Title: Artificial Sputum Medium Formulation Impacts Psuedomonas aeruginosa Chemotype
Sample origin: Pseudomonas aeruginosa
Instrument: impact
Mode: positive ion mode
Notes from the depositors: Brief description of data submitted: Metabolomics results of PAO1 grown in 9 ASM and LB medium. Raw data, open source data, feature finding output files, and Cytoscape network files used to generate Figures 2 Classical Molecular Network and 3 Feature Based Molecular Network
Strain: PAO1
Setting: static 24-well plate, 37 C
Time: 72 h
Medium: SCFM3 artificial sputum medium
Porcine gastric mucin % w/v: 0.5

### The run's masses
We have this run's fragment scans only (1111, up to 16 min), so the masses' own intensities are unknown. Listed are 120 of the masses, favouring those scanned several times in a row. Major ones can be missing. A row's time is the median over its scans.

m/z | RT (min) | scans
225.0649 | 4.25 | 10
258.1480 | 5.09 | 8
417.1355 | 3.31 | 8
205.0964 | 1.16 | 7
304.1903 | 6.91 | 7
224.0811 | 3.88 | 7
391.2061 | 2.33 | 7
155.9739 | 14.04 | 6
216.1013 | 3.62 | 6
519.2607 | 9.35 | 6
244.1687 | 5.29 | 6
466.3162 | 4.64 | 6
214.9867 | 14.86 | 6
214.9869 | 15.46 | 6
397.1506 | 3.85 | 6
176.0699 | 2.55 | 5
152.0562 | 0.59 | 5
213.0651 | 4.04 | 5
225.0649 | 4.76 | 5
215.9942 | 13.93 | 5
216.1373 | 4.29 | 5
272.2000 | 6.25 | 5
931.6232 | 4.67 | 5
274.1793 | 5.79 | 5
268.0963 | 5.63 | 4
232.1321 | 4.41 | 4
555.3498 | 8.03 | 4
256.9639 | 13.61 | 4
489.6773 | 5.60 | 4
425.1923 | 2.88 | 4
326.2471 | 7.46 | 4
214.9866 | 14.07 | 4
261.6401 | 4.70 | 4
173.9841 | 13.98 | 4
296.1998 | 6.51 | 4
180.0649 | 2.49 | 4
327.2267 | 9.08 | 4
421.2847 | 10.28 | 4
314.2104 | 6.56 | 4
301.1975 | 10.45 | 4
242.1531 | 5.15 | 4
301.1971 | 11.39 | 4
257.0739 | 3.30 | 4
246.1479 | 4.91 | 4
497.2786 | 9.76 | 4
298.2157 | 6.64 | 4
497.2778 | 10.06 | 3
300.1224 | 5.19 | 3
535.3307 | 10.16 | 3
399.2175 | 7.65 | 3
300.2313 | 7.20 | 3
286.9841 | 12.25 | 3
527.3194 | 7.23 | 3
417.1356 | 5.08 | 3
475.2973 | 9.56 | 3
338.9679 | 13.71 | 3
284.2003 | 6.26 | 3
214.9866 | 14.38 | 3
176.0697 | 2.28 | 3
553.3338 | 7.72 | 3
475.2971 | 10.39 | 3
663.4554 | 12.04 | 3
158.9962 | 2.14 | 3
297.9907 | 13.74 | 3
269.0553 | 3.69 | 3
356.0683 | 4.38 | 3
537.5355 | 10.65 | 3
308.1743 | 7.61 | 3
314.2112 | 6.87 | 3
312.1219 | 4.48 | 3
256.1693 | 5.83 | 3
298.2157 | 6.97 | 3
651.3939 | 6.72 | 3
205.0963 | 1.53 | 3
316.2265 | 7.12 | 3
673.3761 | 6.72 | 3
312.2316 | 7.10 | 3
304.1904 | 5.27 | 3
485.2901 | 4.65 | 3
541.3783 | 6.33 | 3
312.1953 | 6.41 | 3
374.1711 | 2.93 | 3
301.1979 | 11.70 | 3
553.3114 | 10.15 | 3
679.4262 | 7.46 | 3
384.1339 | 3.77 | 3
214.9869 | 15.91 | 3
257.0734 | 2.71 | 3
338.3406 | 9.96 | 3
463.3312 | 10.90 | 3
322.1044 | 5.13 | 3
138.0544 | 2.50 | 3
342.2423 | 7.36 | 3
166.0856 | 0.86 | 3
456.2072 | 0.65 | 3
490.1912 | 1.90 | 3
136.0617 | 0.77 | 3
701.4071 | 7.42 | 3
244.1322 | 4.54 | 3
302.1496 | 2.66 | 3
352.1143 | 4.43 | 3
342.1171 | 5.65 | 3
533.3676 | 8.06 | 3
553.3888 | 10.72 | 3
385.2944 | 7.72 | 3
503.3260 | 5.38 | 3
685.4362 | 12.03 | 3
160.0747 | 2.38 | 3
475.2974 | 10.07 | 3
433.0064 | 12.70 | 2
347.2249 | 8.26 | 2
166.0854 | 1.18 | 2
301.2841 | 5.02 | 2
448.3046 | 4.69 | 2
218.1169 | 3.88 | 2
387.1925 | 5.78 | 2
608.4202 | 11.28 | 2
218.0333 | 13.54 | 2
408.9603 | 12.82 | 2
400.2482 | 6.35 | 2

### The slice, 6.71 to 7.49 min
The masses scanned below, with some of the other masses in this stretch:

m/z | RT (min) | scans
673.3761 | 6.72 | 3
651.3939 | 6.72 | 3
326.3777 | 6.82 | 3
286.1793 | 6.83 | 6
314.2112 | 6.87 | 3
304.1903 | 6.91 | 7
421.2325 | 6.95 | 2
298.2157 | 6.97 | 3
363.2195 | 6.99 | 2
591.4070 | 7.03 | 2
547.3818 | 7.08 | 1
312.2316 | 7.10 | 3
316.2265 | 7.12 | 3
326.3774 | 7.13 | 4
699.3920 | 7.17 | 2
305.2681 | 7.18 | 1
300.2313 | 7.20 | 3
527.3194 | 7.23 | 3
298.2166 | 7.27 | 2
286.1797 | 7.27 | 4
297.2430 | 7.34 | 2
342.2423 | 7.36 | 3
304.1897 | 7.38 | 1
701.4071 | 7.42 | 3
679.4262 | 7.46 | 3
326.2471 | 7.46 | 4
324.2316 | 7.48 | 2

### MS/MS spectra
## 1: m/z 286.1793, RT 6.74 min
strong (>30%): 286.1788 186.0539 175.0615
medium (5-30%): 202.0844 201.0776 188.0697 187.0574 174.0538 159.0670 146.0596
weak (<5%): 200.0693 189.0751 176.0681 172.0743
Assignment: Likely formula C18H23NO2 ([M+H]+, ion C18H24NO2+). (p = 0.86) Class: Quinolines and derivatives. A better scan would help confirm this.

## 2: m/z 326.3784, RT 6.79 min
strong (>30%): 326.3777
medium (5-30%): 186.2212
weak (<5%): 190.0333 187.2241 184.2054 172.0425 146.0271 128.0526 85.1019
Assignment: Likely Didecyl-dimethylammonium, CCCCCCCCCC[N+](C)(C)CCCCCCCCCC or a close isomer (C22H48N, [M]+). (p = 0.80) Class: Organonitrogen compounds.

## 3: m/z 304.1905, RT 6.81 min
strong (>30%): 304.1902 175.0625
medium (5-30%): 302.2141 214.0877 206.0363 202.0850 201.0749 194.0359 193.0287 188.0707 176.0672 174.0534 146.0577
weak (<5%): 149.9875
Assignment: Composition C18H26NO3+; not identified further. A better scan would help confirm this. (p = 0.96)

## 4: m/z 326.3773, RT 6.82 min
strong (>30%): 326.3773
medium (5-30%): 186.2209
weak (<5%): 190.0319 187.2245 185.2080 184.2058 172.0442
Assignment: Likely Didecyl-dimethylammonium, CCCCCCCCCC[N+](C)(C)CCCCCCCCCC or a close isomer (C22H48N, [M]+). (p = 0.81) Class: Organonitrogen compounds.

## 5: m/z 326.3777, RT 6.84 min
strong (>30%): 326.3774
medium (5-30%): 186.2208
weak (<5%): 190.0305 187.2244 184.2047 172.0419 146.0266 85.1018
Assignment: Composition C22H48N+; not identified further. (p = 0.95) Class: Organonitrogen compounds. A better scan would help confirm this.

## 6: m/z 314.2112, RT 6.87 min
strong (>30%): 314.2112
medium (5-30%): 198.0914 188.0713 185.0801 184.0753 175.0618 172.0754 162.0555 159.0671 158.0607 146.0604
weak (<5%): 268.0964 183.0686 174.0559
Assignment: Tentative formulas, best first: C20H28NO2+, score 0.93. If right, neutral C20H27NO2, [M+H]+. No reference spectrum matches.

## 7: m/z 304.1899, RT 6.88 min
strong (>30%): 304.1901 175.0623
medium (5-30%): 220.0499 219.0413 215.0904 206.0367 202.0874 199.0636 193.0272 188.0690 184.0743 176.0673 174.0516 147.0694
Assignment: Composition C18H26NO3+; not identified further. (p = 0.99) Class: Quinolines and derivatives.

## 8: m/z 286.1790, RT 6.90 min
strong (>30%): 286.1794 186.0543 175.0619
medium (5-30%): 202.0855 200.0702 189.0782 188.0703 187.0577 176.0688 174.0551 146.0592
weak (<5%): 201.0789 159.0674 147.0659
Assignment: Likely formula C18H23NO2 ([M+H]+, ion C18H24NO2+). (p = 0.96) Class: Quinolines and derivatives.

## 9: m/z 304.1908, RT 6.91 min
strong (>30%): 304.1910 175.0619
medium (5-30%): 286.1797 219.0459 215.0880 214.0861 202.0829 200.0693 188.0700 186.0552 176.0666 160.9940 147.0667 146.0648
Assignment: Composition C18H26NO3+; not identified further. A better scan would help confirm this. (p = 0.97)

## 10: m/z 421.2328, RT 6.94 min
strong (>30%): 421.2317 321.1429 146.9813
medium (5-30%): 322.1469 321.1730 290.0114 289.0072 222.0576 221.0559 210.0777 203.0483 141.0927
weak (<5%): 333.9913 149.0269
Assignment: Tentatively Tri(butoxyethyl)phosphate, CCCCOCCOP(=O)(OCCOCCCC)OCCOCCCC (C18H39O7P, [M+Na]+). (p = 0.58). Class: Organic phosphoric acids and derivatives.
Ranked candidates for C18H39O7P [M+Na]+: 63% Tri(butoxyethyl)phosphate, CCCCOCCOP(=O)(OCCOCCCC)OCCOCCCC; 37% something else

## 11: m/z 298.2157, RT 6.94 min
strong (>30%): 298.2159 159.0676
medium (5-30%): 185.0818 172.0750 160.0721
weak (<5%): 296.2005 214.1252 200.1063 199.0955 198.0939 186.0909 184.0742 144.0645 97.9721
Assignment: Likely formula C20H27NO ([M+H]+, ion C20H28NO+). A better scan would help confirm this. (p = 0.80)

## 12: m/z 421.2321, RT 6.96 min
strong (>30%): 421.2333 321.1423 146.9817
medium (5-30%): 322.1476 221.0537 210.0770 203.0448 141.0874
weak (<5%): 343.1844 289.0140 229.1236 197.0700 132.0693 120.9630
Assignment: Likely formula C18H39O7P ([M+Na]+, ion C18H39NaO7P+). (p = 0.96). Class: Organic phosphoric acids and derivatives.
Ranked candidates for C18H39O7P [M+Na]+: 17% Tri(butoxyethyl)phosphate, CCCCOCCOP(=O)(OCCOCCCC)OCCOCCCC; 83% something else

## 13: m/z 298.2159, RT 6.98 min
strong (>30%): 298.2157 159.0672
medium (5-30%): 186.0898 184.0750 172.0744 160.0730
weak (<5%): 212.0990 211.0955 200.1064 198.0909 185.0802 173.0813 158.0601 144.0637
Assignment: Composition C20H28NO+; not identified further. (p = 0.93). Class: Quinolines and derivatives. A better scan would help confirm this.
Ranked candidates for C20H27NO [M+H]+: 10% 3-ethyl-2-non-2-enyl-1H-quinolin-4-one, CCCCCCC=CCc1[nH]c2ccccc2c(=O)c1CC; 4% 3-ethyl-2-non-1-enyl-1H-quinolin-4-one, CCCCCCCC=Cc1[nH]c2ccccc2c(=O)c1CC; 3% 2-undec-3-enyl-1H-quinolin-4-one, CCCCCCCC=CCCc1cc(=O)c2ccccc2[nH]1; 3% 2-dec-2-enyl-3-methyl-1H-quinolin-4-one, CCCCCCCC=CCc1[nH]c2ccccc2c(=O)c1C (in silico); 80% something else

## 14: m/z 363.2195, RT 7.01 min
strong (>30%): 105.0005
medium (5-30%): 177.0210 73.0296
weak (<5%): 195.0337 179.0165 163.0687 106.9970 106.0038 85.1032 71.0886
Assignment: Tentative composition C18H35O5S+. This ion alone may not settle the call. (p = 0.53)

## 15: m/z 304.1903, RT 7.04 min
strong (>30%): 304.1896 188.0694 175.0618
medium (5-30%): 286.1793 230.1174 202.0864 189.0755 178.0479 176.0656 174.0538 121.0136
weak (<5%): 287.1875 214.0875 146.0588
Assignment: Precursor loses H2O to 286.1793. Tentative composition C18H26NO3+. (p = 0.80) Class: Quinolines and derivatives.

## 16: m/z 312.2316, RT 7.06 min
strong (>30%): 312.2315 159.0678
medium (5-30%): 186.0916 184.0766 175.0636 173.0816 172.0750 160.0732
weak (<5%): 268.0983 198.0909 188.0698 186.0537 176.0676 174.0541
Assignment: Likely formula C21H29NO ([M+H]+, ion C21H30NO+). (p = 0.75). Class: Quinolines and derivatives.
Ranked candidates for C21H29NO [M+H]+: 8% CCCCCCCCC=CCCc1cc(=O)c2ccccc2[nH]1 (in silico); 8% 2-(3'-(2'-hexylcyclopropyl)propyl)-4-hydroxyquinoline, CCCCCCC1CC1CCCc1cc(=O)c2ccccc2[nH]1; 84% something else

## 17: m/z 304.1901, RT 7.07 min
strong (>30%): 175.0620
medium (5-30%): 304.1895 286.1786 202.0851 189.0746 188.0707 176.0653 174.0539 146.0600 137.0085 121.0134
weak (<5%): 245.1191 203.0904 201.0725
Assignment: Tentative composition C18H26NO3+. (p = 0.80) Class: Quinolines and derivatives.

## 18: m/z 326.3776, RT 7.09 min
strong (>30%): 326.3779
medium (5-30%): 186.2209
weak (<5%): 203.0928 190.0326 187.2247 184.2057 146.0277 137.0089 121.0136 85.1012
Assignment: Composition C22H48N+; not identified further. (p = 0.97) Class: Organonitrogen compounds. A better scan would help confirm this.

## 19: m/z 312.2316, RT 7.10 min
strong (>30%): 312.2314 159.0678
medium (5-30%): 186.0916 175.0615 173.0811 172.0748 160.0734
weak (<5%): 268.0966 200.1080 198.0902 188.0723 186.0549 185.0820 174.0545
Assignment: Likely formula C21H29NO ([M+H]+, ion C21H30NO+). (p = 0.94). Class: Quinolines and derivatives.
Ranked candidates for C21H29NO [M+H]+: 8% 2-(3'-(2'-hexylcyclopropyl)propyl)-4-hydroxyquinoline, CCCCCCC1CC1CCCc1cc(=O)c2ccccc2[nH]1; 7% CCCCCCCCCC=CCc1cc(=O)c2ccccc2[nH]1 (in silico); 85% something else

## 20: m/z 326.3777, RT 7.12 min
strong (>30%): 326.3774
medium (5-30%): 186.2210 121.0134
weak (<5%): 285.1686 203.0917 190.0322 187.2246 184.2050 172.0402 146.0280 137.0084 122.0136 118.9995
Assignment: Likely Didecyl-dimethylammonium, CCCCCCCCCC[N+](C)(C)CCCCCCCCCC or a close isomer (C22H48N, [M]+). (p = 0.82). Class: Organonitrogen compounds.
Ranked candidates for C22H48N [M]+: 45% Didecyl-dimethylammonium, CCCCCCCCCC[N+](C)(C)CCCCCCCCCC; 55% something else

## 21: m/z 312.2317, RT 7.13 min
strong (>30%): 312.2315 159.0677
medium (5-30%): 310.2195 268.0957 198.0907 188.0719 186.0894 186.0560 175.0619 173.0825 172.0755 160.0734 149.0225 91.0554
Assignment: Composition C21H30NO+; not identified further. A better scan would help confirm this.

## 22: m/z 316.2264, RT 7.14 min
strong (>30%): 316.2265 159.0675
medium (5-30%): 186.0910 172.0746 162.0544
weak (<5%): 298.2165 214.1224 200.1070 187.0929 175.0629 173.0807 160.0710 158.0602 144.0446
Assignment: Likely formula C20H29NO2 ([M+H]+, ion C20H30NO2+). (p = 1.00). Class: Quinolines and derivatives.
Ranked candidates for C20H29NO2 [M+H]+: 13% CCCCCCCCCCCc1cc(O)c2ccccc2[n+]1[O-] (in silico); 87% something else

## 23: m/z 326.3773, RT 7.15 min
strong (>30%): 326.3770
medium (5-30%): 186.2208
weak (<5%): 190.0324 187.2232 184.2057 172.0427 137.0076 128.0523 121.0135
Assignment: Composition C22H48N+; not identified further. (p = 0.98) Class: Organonitrogen compounds. A better scan would help confirm this.

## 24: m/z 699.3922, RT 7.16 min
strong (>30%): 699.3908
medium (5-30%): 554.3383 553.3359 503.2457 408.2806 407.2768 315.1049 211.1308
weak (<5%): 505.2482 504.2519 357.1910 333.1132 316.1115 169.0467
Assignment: Precursor loses C6H10O4 to 553.3359. Likely formula C34H60O13 ([M+Na]+, ion C34H60NaO13+). (p = 0.99). Class: Fatty Acyls.
Ranked candidates for C34H60O13 [M+Na]+: 12% CCCCCCCC=CC(CC(=O)O)OC(=O)CC(CCCCCCC)OC1OC(C)C(O)C(O)C1OC1OC(C)C(O)C(O)C1O (in silico); 88% something else

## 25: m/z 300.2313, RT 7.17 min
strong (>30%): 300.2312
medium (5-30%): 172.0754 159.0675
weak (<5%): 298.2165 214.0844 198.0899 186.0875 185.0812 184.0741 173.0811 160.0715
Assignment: Tentatively 2-Undecyl-4(1H)-quinolinone, CCCCCCCCCCCc1cc(=O)c2ccccc2[nH]1 or a related isomer (C20H29NO, [M+H]+). (p = 0.68) Class: Quinolines and derivatives.

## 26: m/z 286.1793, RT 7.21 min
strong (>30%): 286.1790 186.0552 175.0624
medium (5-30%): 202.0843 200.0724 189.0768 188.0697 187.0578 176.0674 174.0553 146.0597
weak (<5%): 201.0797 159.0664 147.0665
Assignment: Likely formula C18H23NO2 ([M+H]+, ion C18H24NO2+). (p = 0.90). Class: Quinolines and derivatives. A better scan would help confirm this.
Ranked candidates for C18H23NO2 [M+H]+: 28% 1-hydroxy-2-(non-1-en-1-yl)quinolin-4-one, CCCCCCCC=Cc1cc(=O)c2ccccc2n1O; 11% CCCCCCCC=Cc1[nH]c2ccccc2c(=O)c1O (in silico); 61% something else

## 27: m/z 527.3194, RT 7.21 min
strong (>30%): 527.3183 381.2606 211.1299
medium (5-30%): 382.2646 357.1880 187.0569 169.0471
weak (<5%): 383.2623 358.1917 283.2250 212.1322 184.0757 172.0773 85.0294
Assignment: Likely Rha-C10-C10, CCCCCCCC(CC(=O)O)OC(=O)CC(CCCCCCC)OC1OC(C)C(O)C(O)C1O or a close isomer (C26H48O9, [M+Na]+). (p = 0.81) Class: Fatty Acyls.

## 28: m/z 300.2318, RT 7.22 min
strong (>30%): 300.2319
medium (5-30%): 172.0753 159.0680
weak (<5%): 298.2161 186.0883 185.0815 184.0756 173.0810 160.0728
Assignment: Tentatively 2-Undecyl-4(1H)-quinolinone, CCCCCCCCCCCc1cc(=O)c2ccccc2[nH]1 or a related isomer (C20H29NO, [M+H]+). (p = 0.68) Class: Quinolines and derivatives.

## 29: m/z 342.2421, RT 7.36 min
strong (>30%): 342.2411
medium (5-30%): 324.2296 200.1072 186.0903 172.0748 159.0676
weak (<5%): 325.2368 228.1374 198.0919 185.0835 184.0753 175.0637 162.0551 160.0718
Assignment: Likely formula C22H31NO2 ([M+H]+, ion C22H32NO2+). (p = 0.96) Class: Quinolines and derivatives.

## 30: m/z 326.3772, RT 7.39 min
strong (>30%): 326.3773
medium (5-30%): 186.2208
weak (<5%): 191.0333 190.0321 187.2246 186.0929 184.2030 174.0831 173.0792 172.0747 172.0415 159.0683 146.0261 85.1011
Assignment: [M]+ of C22H48N: Didecyl-dimethylammonium, CCCCCCCCCC[N+](C)(C)CCCCCCCCCC, or an isomer much like it. (p = 0.95) Class: Organonitrogen compounds.

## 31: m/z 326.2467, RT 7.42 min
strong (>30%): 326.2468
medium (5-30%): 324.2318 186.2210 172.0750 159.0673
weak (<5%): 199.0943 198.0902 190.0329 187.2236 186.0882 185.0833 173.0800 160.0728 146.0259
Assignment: Likely formula C22H31NO ([M+H]+, ion C22H32NO+). (p = 0.94) Class: Quinolines and derivatives.

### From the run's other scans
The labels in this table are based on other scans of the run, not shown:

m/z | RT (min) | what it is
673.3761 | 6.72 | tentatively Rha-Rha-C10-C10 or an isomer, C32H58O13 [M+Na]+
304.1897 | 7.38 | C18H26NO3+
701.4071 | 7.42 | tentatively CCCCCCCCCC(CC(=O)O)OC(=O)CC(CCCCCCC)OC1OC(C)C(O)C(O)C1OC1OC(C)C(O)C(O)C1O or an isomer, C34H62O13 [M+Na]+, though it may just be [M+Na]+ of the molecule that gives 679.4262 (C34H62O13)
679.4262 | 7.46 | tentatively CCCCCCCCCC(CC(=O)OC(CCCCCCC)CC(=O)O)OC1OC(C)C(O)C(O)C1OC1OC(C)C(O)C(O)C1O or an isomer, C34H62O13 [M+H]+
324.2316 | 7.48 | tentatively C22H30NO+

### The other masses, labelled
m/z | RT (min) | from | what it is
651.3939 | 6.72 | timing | probably [M+H]+ of the molecule that gives 673.3761 (tentatively Rha-Rha-C10-C10 or an isomer)
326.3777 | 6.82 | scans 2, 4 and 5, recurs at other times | likely Didecyl-dimethylammonium or an isomer, C22H48N [M]+, usually a lab contaminant (perhaps background, or a peak's tail)
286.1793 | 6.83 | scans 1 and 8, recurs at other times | probably C18H23NO2 [M+H]+ (perhaps background, or a peak's tail)
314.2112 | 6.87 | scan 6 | unknown
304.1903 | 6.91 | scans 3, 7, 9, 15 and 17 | probably C18H26NO3+
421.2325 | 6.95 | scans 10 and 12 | tentatively Tri(butoxyethyl)phosphate, C18H39O7P [M+Na]+, usually a lab contaminant
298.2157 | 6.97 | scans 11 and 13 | probably C20H27NO [M+H]+
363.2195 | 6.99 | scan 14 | tentatively C18H35O5S+
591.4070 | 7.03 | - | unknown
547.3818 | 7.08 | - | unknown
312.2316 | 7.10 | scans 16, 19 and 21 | probably C21H29NO [M+H]+
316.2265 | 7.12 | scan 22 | probably C20H29NO2 [M+H]+
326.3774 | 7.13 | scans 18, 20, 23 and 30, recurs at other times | likely Didecyl-dimethylammonium or an isomer, C22H48N [M]+, usually a lab contaminant (perhaps background, or a peak's tail)
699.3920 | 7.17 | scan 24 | probably C34H60O13 [M+Na]+
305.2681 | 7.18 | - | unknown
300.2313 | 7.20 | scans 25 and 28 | tentatively 2-Undecyl-4(1H)-quinolinone or an isomer, C20H29NO [M+H]+
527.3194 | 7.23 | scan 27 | likely Rha-C10-C10 or an isomer, C26H48O9 [M+Na]+
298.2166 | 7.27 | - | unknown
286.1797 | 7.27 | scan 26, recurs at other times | probably C18H23NO2 [M+H]+ (perhaps background, or a peak's tail)
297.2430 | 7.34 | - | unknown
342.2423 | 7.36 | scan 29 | probably C22H31NO2 [M+H]+
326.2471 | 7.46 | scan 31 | probably C22H31NO [M+H]+

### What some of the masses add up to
- At 6.72 min, 2 masses probably come from one molecule, tentatively Rha-Rha-C10-C10 or an isomer (C32H58O13): 673.3761 [M+Na]+ and 651.3939 [M+H]+.